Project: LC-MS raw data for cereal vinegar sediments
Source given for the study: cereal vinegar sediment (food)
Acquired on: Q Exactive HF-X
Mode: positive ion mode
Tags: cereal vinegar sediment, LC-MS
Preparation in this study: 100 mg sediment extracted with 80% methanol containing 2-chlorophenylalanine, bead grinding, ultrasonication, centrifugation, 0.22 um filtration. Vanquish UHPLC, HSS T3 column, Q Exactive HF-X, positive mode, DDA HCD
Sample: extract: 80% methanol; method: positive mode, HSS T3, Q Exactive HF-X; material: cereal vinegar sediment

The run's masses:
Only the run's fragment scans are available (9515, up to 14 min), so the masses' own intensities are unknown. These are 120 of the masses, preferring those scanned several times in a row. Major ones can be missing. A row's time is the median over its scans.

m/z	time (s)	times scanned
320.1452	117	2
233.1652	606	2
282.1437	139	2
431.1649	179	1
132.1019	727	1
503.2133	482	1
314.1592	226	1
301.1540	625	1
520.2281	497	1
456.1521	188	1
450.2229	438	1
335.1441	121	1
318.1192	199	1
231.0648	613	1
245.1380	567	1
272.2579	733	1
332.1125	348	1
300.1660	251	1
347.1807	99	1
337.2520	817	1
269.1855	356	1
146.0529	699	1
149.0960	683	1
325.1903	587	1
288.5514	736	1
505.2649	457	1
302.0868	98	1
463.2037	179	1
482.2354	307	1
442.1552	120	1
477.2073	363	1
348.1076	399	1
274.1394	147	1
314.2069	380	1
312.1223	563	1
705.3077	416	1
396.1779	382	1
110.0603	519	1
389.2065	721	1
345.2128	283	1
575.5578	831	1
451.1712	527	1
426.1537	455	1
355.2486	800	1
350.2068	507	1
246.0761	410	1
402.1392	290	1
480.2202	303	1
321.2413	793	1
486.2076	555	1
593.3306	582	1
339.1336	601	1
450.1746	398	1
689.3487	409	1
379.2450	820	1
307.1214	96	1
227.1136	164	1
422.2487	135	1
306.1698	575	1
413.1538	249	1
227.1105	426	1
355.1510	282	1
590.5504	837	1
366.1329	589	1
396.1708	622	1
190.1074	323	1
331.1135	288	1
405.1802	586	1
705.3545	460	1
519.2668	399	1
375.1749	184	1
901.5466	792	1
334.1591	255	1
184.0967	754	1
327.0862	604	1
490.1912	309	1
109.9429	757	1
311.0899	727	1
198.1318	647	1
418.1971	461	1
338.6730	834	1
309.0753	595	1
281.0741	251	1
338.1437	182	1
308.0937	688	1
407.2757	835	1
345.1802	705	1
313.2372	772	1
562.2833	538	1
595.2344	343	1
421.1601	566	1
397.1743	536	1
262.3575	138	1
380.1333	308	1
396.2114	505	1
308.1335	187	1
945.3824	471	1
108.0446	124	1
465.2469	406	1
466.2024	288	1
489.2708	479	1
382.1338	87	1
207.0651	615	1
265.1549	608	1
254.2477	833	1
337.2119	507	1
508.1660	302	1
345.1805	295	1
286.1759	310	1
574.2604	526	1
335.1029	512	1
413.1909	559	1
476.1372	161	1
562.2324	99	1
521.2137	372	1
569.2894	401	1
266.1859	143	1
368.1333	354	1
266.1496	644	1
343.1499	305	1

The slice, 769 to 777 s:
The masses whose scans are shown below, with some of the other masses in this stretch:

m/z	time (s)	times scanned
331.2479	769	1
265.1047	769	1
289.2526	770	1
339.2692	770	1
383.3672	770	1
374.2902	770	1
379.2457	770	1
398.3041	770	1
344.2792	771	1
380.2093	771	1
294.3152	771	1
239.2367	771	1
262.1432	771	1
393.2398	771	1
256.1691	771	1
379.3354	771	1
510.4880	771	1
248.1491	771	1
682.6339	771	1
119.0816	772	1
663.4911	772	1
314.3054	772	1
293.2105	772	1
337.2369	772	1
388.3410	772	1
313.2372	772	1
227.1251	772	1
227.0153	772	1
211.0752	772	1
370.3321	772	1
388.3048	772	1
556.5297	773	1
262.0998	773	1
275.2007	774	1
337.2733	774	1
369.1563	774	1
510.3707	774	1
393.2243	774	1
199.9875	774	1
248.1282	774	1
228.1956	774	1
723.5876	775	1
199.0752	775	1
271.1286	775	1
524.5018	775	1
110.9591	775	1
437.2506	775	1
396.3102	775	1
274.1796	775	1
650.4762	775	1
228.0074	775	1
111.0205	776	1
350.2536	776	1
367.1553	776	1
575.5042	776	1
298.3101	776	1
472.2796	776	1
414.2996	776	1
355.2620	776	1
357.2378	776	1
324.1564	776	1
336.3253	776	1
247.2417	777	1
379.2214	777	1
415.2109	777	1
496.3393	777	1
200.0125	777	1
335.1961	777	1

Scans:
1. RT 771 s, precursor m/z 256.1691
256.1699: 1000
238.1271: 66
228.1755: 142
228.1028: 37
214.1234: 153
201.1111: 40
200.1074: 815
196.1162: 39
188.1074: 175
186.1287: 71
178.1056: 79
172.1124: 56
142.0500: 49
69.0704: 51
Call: Composition C17H22NO+; not identified further. Confidence 0.99.
Peak formulas, by exact mass: 69.0704 = C5H9+; 172.1124 = C12H14N+ (loss of C5H8O); 186.1287 = C13H16N+ (loss of C4H6O); 188.1074 = C12H14NO+ (loss of C5H8); 200.1074 = C13H14NO+ (loss of C4H8); 214.1234 = C14H16NO+ (loss of C3H6); 228.1755 = C16H22N+ (loss of CO); 256.1699 = C17H22NO+ precursor

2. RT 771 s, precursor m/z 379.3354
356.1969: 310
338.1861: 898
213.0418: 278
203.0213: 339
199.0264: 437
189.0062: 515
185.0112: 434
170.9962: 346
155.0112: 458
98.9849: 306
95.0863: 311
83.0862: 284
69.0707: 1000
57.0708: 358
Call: Ion formula probably C28H43+. The call may need more than this one scan.

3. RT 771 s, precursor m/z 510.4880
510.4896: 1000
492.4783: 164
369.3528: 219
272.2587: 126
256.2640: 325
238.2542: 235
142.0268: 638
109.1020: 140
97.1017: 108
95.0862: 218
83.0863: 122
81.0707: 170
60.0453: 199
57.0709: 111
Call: Composition C32H64NO3+; not identified further. Confidence 0.90.
Peak formulas, by exact mass: 57.0709 = C4H9+; 60.0453 = C2H6NO+; 81.0707 = C6H9+; 83.0863 = C6H11+; 95.0862 = C7H11+; 97.1017 = C7H13+; 109.1020 = C8H13+; 238.2542 = C16H32N+; 256.2640 = C16H34NO+; 272.2587 = C16H34NO2+; 492.4783 = C32H62NO2+ (loss of H2O); 510.4896 = C32H64NO3+ precursor

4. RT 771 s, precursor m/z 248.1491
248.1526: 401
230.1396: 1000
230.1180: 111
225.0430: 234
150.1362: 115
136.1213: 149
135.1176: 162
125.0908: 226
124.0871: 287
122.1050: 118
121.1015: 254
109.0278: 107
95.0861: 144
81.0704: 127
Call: Likely formula C11H21NO5 ([M+H]+, ion C11H22NO5+). Confidence 0.81.
Peak formulas, by exact mass: 81.0704 = C6H9+; 95.0861 = C7H11+; 121.1015 = C9H13+; 135.1176 = C10H15+; 230.1396 = C11H20NO4+ (loss of H2O); 248.1526 = C11H22NO5+ precursor

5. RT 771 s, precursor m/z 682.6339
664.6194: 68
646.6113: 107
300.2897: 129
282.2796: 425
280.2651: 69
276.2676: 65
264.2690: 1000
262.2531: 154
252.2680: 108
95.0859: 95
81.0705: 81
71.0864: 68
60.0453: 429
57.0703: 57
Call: Probably Cer 42:1;O4, C42H83NO5, as [M+H]+. Confidence 0.70.
Peak formulas, by exact mass: 57.0703 = C4H9+; 60.0453 = C2H6NO+; 71.0864 = C5H11+; 81.0705 = C6H9+; 95.0859 = C7H11+; 262.2531 = C18H32N+; 264.2690 = C18H34N+; 280.2651 = C18H34NO+; 282.2796 = C18H36NO+

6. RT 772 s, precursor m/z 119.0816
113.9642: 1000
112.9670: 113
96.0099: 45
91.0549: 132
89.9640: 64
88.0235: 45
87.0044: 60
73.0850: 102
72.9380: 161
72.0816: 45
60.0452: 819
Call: Ion formula probably C4H11N2O2+. The call may need more than this one scan. Some main peaks are unassigned, so the spectrum may be mixed.

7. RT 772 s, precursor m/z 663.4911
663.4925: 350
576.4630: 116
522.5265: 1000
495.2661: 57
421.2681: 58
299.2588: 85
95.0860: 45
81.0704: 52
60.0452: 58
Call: [M+Na]+ of C36H68N2O7; a weak lead is CCCCCCCCCCCC(=O)OC(CCCCCCCCCC)CCCCCCCC(=O)NCC(=O)NC(CO)C(=O)O or something close to it. Confidence 0.51. Class: Carboxylic acids and derivatives. This ion alone may not settle the call.
Peak formulas, by exact mass: 60.0452 = C2H6NO+; 81.0704 = C6H9+; 95.0860 = C7H11+; 299.2588 = C18H35O3+; 421.2681 = C21H38N2NaO5+; 522.5265 = C34H68NO2+; 663.4925 = C36H68N2NaO7+ precursor

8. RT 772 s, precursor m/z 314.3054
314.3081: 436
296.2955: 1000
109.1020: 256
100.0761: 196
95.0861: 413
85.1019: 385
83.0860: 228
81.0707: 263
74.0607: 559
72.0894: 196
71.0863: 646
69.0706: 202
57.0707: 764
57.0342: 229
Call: Composition C19H40NO2+; not identified further. Confidence 1.00.
Peak formulas, by exact mass: 57.0342 = C3H5O+; 57.0707 = C4H9+; 69.0706 = C5H9+; 71.0863 = C5H11+; 74.0607 = C3H8NO+; 81.0707 = C6H9+; 83.0860 = C6H11+; 85.1019 = C6H13+; 95.0861 = C7H11+; 100.0761 = C5H10NO+; 109.1020 = C8H13+; 296.2955 = C19H38NO+ (loss of H2O); 314.3081 = C19H40NO2+ precursor

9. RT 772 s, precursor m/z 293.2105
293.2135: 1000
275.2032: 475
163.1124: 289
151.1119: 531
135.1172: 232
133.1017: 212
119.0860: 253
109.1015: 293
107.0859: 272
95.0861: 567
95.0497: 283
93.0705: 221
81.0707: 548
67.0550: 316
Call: Composition C18H29O3+; not identified further. Confidence 1.00.
Peak formulas, by exact mass: 67.0550 = C5H7+; 81.0707 = C6H9+; 93.0705 = C7H9+; 95.0497 = C6H7O+; 95.0861 = C7H11+; 107.0859 = C8H11+; 109.1015 = C8H13+; 119.0860 = C9H11+; 133.1017 = C10H13+; 135.1172 = C10H15+; 151.1119 = C10H15O+; 163.1124 = C11H15O+; 293.2135 = C18H29O3+ precursor

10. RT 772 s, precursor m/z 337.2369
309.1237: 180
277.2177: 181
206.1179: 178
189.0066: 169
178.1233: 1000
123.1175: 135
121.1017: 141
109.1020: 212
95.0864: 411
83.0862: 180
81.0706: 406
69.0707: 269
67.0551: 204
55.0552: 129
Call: Composition C20H33O4+; not identified further. Confidence 0.98.
Peak formulas, by exact mass: 55.0552 = C4H7+; 67.0551 = C5H7+; 69.0707 = C5H9+; 81.0706 = C6H9+; 83.0862 = C6H11+; 95.0864 = C7H11+; 109.1020 = C8H13+; 121.1017 = C9H13+; 123.1175 = C9H15+; 277.2177 = C18H29O2+ (loss of C2H4O2)

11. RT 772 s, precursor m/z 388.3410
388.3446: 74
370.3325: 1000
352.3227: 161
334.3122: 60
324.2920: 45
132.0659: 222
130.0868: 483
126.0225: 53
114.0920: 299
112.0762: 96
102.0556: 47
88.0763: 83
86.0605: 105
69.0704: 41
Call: Likely formula C22H45NO4 ([M+H]+, ion C22H46NO4+). Confidence 0.98.
Peak formulas, by exact mass: 69.0704 = C5H9+; 86.0605 = C4H8NO+; 88.0763 = C4H10NO+; 102.0556 = C4H8NO2+; 112.0762 = C6H10NO+; 114.0920 = C6H12NO+; 130.0868 = C6H12NO2+; 132.0659 = C5H10NO3+; 324.2920 = C20H38NO2+; 334.3122 = C22H40NO+ (loss of 3 H2O); 352.3227 = C22H42NO2+ (loss of 2 H2O); 370.3325 = C22H44NO3+ (loss of H2O); 388.3446 = C22H46NO4+ precursor

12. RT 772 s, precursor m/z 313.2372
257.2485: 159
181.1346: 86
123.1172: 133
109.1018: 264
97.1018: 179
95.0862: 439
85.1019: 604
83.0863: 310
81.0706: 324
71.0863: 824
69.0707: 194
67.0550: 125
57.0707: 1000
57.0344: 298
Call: Composition C18H33O4+; not identified further. Confidence 0.95.
Peak formulas, by exact mass: 57.0344 = C3H5O+; 57.0707 = C4H9+; 67.0550 = C5H7+; 69.0707 = C5H9+; 71.0863 = C5H11+; 81.0706 = C6H9+; 83.0863 = C6H11+; 85.1019 = C6H13+; 95.0862 = C7H11+; 97.1018 = C7H13+; 109.1018 = C8H13+; 123.1172 = C9H15+; 257.2485 = C16H33O2+ (loss of C2O2)

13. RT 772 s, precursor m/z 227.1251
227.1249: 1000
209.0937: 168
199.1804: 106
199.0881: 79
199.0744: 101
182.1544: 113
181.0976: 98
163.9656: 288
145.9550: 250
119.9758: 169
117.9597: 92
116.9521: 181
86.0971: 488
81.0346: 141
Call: No annotation.

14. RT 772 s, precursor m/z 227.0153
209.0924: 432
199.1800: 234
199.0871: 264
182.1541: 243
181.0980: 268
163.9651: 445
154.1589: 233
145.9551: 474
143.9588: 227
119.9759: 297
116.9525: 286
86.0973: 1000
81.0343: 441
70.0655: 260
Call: Unassigned.

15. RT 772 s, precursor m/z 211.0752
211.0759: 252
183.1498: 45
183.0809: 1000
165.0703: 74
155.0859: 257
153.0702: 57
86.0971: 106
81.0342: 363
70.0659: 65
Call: The ion is best explained as C14H11O2+.
Peak formulas, by exact mass: 81.0342 = C5H5O+; 153.0702 = C12H9+ (loss of C2H2O2); 155.0859 = C12H11+ (loss of C2O2); 165.0703 = C13H9+ (loss of CH2O2); 183.0809 = C13H11O+ (loss of CO); 211.0759 = C14H11O2+ precursor

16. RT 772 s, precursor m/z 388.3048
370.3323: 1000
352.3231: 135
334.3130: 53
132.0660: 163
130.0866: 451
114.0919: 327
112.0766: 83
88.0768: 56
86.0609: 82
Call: Small ions: 132.0660 C5H10NO3+, 130.0866 C6H12NO2+, 114.0919 C6H12NO+, 112.0766 C6H10NO+, 86.0609 C4H8NO+.

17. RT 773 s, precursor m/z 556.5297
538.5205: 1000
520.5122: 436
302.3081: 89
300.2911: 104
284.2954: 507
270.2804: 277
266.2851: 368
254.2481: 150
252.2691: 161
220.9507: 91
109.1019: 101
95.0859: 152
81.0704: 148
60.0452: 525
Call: Probably Cer 34:0;O3, C34H69NO4, as [M+H]+. Confidence 0.87.
Peak formulas, by exact mass: 60.0452 = C2H6NO+; 81.0704 = C6H9+; 95.0859 = C7H11+; 109.1019 = C8H13+; 252.2691 = C17H34N+; 254.2481 = C16H32NO+; 266.2851 = C18H36N+; 270.2804 = C17H36NO+; 284.2954 = C18H38NO+; 300.2911 = C18H38NO2+; 520.5122 = C34H66NO2+ (loss of 2 H2O); 538.5205 = C34H68NO3+ (loss of H2O)

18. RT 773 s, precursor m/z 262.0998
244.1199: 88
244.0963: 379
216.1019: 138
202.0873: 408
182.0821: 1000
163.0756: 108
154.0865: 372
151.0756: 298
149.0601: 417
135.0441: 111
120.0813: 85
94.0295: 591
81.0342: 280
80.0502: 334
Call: Small ions: 120.0813 C8H10N+, 94.0295 C5H4NO+, 81.0342 C5H5O+, 80.0502 C5H6N+.

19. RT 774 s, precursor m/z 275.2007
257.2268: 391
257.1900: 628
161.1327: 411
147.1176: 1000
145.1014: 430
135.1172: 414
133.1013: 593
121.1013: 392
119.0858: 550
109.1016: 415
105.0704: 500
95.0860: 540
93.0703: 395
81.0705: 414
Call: Small ions: 161.1327 C12H17+, 147.1176 C11H15+, 145.1014 C11H13+, 135.1172 C10H15+, 133.1013 C10H13+, 121.1013 C9H13+, 119.0858 C9H11+, 109.1016 C8H13+, 105.0704 C8H9+, 95.0860 C7H11+, 93.0703 C7H9+, 81.0705 C6H9+.

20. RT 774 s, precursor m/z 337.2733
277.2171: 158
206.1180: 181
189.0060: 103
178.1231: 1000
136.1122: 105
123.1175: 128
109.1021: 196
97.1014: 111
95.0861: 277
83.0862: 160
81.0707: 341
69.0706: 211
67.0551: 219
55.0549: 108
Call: Composition C21H37O3+; not identified further. Confidence 0.97.
Peak formulas, by exact mass: 55.0549 = C4H7+; 67.0551 = C5H7+; 69.0706 = C5H9+; 81.0707 = C6H9+; 83.0862 = C6H11+; 95.0861 = C7H11+; 97.1014 = C7H13+; 109.1021 = C8H13+; 123.1175 = C9H15+; 277.2171 = C18H29O2+ (loss of C3H8O)

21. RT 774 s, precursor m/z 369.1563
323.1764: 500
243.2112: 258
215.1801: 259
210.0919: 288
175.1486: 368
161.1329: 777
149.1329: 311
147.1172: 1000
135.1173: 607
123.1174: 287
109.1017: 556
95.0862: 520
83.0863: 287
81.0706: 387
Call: Small ions: 161.1329 C12H17+, 149.1329 C11H17+, 147.1172 C11H15+, 135.1173 C10H15+, 123.1174 C9H15+, 109.1017 C8H13+, 95.0862 C7H11+, 83.0863 C6H11+, 81.0706 C6H9+.

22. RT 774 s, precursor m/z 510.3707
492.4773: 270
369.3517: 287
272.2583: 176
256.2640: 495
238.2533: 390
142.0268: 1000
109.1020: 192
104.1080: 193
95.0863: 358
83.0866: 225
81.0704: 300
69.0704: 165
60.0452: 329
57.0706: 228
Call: [M+H]+ of C29H52NO4P; probably CC(C)CCCC(C)C1CCC2C3CC=C4CC(OP(=O)(O)OCCN)CCC4(C)C3CCC12C or a near isomer. Confidence 0.76.
Peak formulas, by exact mass: 57.0706 = C4H9+; 60.0452 = C2H6NO+; 69.0704 = C5H9+; 81.0704 = C6H9+; 83.0866 = C6H11+; 95.0863 = C7H11+; 104.1080 = C5H14NO+; 109.1020 = C8H13+; 142.0268 = C2H9NO4P+; 238.2533 = C16H32N+; 256.2640 = C16H34NO+

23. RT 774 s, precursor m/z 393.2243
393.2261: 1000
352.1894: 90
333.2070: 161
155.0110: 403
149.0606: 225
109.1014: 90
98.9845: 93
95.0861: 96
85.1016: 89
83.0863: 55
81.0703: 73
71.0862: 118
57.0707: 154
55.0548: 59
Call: Ion formula probably C20H34NaO6+. The call may need more than this one scan. Confidence 0.55.
Peak formulas, by exact mass: 55.0548 = C4H7+; 57.0707 = C4H9+; 71.0862 = C5H11+; 81.0703 = C6H9+; 83.0863 = C6H11+; 85.1016 = C6H13+; 95.0861 = C7H11+; 109.1014 = C8H13+; 149.0606 = C9H9O2+; 333.2070 = C20H29O4+; 393.2261 = C20H34NaO6+ precursor
Candidates for C20H34O6 [M+Na]+, with the chance of each: 28% TXB2, CCCCCC(O)C=CC1OC(O)CC(O)C1CC=CCCCC(=O)O; 4% 6-keto-PGF1a, CCCCCC(O)C=CC1C(O)CC(O)C1CC(=O)CCCCC(=O)O; 68% other

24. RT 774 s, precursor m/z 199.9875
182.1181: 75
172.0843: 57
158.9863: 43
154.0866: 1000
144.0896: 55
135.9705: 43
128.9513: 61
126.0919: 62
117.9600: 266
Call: Unknown.

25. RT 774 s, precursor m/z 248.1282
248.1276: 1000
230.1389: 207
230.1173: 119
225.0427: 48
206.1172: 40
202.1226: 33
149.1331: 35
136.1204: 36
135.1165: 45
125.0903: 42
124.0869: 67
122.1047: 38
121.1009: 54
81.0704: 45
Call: Small ions: 149.1331 C11H17+, 124.0869 C6H10N3+, 81.0704 C6H9+.

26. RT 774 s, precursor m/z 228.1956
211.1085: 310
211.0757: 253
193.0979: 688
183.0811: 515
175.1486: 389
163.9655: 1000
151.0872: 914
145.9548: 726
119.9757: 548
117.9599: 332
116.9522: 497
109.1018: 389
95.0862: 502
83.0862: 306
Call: Ion formula probably C13H26NO2+. Some main peaks are unassigned, so the spectrum may be mixed.

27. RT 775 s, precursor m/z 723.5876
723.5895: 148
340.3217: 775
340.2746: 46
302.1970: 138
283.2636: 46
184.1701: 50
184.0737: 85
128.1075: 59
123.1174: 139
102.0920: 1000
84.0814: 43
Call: Ion formula probably C42H79N2O7+. Confidence 0.76.
Peak formulas, by exact mass: 84.0814 = C5H10N+; 102.0920 = C5H12NO+; 123.1174 = C9H15+; 128.1075 = C7H14NO+; 184.1701 = C11H22NO+; 283.2636 = C18H35O2+; 302.1970 = C15H28NO5+; 340.3217 = C21H42NO2+; 723.5895 = C42H79N2O7+ precursor

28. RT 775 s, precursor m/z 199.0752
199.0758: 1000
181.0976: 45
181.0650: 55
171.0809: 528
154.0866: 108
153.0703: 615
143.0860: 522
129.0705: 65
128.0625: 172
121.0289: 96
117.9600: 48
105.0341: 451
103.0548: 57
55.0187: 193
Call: Composition C13H11O2+; not identified further. Confidence 1.00.
Peak formulas, by exact mass: 55.0187 = C3H3O+; 103.0548 = C8H7+ (loss of C5H4O2); 105.0341 = C7H5O+ (loss of C6H6O); 121.0289 = C7H5O2+ (loss of C6H6); 128.0625 = C10H8+•; 129.0705 = C10H9+ (loss of C3H2O2); 143.0860 = C11H11+ (loss of C2O2); 153.0703 = C12H9+ (loss of CH2O2); 171.0809 = C12H11O+ (loss of CO); 181.0650 = C13H9O+ (loss of H2O); 199.0758 = C13H11O2+ precursor

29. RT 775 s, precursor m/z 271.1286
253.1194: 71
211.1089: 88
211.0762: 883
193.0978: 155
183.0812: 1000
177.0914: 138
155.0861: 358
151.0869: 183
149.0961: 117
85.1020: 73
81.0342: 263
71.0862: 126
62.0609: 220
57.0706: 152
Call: Ion formula probably C12H19N2O5+. Some main peaks are unassigned, so the spectrum may be mixed.

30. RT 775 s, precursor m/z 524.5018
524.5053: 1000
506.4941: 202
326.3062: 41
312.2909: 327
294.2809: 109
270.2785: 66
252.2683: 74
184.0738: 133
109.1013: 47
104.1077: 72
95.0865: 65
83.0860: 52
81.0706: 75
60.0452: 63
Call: Neutral losses: H2O to 506.4941. Small ions: 109.1013 C8H13+, 104.1077 C5H14NO+, 95.0865 C7H11+, 83.0860 C6H11+, 81.0706 C6H9+, 60.0452 C2H6NO+. Often a marker: 104.1077 (choline); isomers are possible.

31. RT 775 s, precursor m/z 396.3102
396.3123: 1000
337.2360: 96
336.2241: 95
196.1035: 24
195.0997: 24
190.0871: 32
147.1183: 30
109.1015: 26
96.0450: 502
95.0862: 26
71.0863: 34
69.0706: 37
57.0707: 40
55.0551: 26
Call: Ranked ion formulas (unconfirmed): C23H42NO4+ 0.70. Assuming C23H42NO4+: assigned product ions: 190.0871 C11H12NO2+, 147.1183 C11H15+, 109.1015 C8H13+, 96.0450 C5H6NO+, 95.0862 C7H11+, 71.0863 C5H11+, 69.0706 C5H9+, 57.0707 C4H9+, 55.0551 C4H7+.

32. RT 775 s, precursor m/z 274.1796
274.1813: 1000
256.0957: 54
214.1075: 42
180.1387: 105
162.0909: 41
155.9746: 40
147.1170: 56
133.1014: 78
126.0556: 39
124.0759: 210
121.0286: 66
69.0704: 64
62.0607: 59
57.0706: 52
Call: Ion formula probably C17H24NO2+. Confidence 0.65.
Peak formulas, by exact mass: 57.0706 = C4H9+; 62.0607 = C2H8NO+; 69.0704 = C5H9+; 121.0286 = C7H5O2+; 124.0759 = C7H10NO+; 126.0556 = C6H8NO2+; 133.1014 = C10H13+; 147.1170 = C11H15+; 180.1387 = C11H18NO+ (loss of C6H6O); 274.1813 = C17H24NO2+ precursor

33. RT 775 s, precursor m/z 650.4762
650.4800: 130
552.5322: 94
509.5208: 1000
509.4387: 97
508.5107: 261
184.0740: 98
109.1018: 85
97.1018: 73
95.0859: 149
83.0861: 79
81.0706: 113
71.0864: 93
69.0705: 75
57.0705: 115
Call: Ion formula probably C34H69NO8P+. This scan alone may not settle the call. Confidence 0.69.
Peak formulas, by exact mass: 57.0705 = C4H9+; 69.0705 = C5H9+; 71.0864 = C5H11+; 81.0706 = C6H9+; 83.0861 = C6H11+; 95.0859 = C7H11+; 97.1018 = C7H13+; 109.1018 = C8H13+; 184.0740 = C5H15NO4P+; 508.5107 = C33H66NO2+; 650.4800 = C34H69NO8P+ precursor

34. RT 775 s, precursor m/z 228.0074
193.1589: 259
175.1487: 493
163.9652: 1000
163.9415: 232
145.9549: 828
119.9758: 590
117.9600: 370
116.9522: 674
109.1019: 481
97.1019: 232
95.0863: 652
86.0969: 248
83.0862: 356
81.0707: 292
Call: No annotation.

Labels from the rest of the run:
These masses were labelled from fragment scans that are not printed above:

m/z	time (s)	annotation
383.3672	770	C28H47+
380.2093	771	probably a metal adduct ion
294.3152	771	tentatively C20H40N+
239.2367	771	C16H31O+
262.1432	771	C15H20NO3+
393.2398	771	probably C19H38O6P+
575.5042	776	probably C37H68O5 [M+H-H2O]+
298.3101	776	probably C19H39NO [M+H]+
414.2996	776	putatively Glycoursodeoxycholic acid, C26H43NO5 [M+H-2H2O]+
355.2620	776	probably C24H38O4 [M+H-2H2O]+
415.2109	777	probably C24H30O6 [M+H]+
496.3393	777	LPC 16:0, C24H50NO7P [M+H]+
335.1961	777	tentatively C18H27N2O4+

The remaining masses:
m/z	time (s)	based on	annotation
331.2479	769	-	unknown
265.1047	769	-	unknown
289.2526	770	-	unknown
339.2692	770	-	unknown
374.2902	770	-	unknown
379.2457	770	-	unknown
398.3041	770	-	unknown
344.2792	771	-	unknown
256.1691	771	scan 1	C17H22NO+
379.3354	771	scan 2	tentatively C28H43+
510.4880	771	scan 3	C32H64NO3+
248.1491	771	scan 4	probably C11H21NO5 [M+H]+
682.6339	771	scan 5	likely Cer 42:1;O4, C42H83NO5 [M+H]+
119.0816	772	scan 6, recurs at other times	tentatively C4H11N2O2+ (the spectrum may be mixed) (perhaps background, or a peak's tail)
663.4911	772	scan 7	tentatively CCCCCCCCCCCC(=O)OC(CCCCCCCCCC)CCCCCCCC(=O)NCC(=O)NC(CO)C(=O)O or an isomer, C36H68N2O7 [M+Na]+
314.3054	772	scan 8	C19H40NO2+
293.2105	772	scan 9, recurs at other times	C18H29O3+ (perhaps background, or a peak's tail)
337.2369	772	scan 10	C20H33O4+
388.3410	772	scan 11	probably C22H45NO4 [M+H]+
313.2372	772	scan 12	C18H33O4+
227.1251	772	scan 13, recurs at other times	unknown (perhaps background, or a peak's tail)
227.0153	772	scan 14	unknown
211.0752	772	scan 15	C14H11O2+
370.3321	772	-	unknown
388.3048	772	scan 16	unknown
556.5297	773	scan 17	likely Cer 34:0;O3, C34H69NO4 [M+H]+
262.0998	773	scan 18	unknown
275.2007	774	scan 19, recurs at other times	unknown (perhaps background, or a peak's tail)
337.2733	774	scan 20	C21H37O3+
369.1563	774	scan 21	unknown
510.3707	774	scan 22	likely CC(C)CCCC(C)C1CCC2C3CC=C4CC(OP(=O)(O)OCCN)CCC4(C)C3CCC12C or an isomer, C29H52NO4P [M+H]+
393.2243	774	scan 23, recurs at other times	tentatively C20H34NaO6+ (perhaps background, or a peak's tail)
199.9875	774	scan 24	unknown
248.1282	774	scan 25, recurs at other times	unknown (perhaps background, or a peak's tail)
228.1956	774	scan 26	tentatively C13H26NO2+ (the spectrum may be mixed)
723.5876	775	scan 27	tentatively C42H79N2O7+
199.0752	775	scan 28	C13H11O2+
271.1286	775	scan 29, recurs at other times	tentatively C12H19N2O5+ (the spectrum may be mixed) (perhaps background, or a peak's tail)
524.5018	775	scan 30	unknown
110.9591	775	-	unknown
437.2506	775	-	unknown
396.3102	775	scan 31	unknown
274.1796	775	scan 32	tentatively C17H24NO2+
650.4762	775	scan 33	tentatively C34H69NO8P+
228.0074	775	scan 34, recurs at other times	unknown (perhaps background, or a peak's tail)
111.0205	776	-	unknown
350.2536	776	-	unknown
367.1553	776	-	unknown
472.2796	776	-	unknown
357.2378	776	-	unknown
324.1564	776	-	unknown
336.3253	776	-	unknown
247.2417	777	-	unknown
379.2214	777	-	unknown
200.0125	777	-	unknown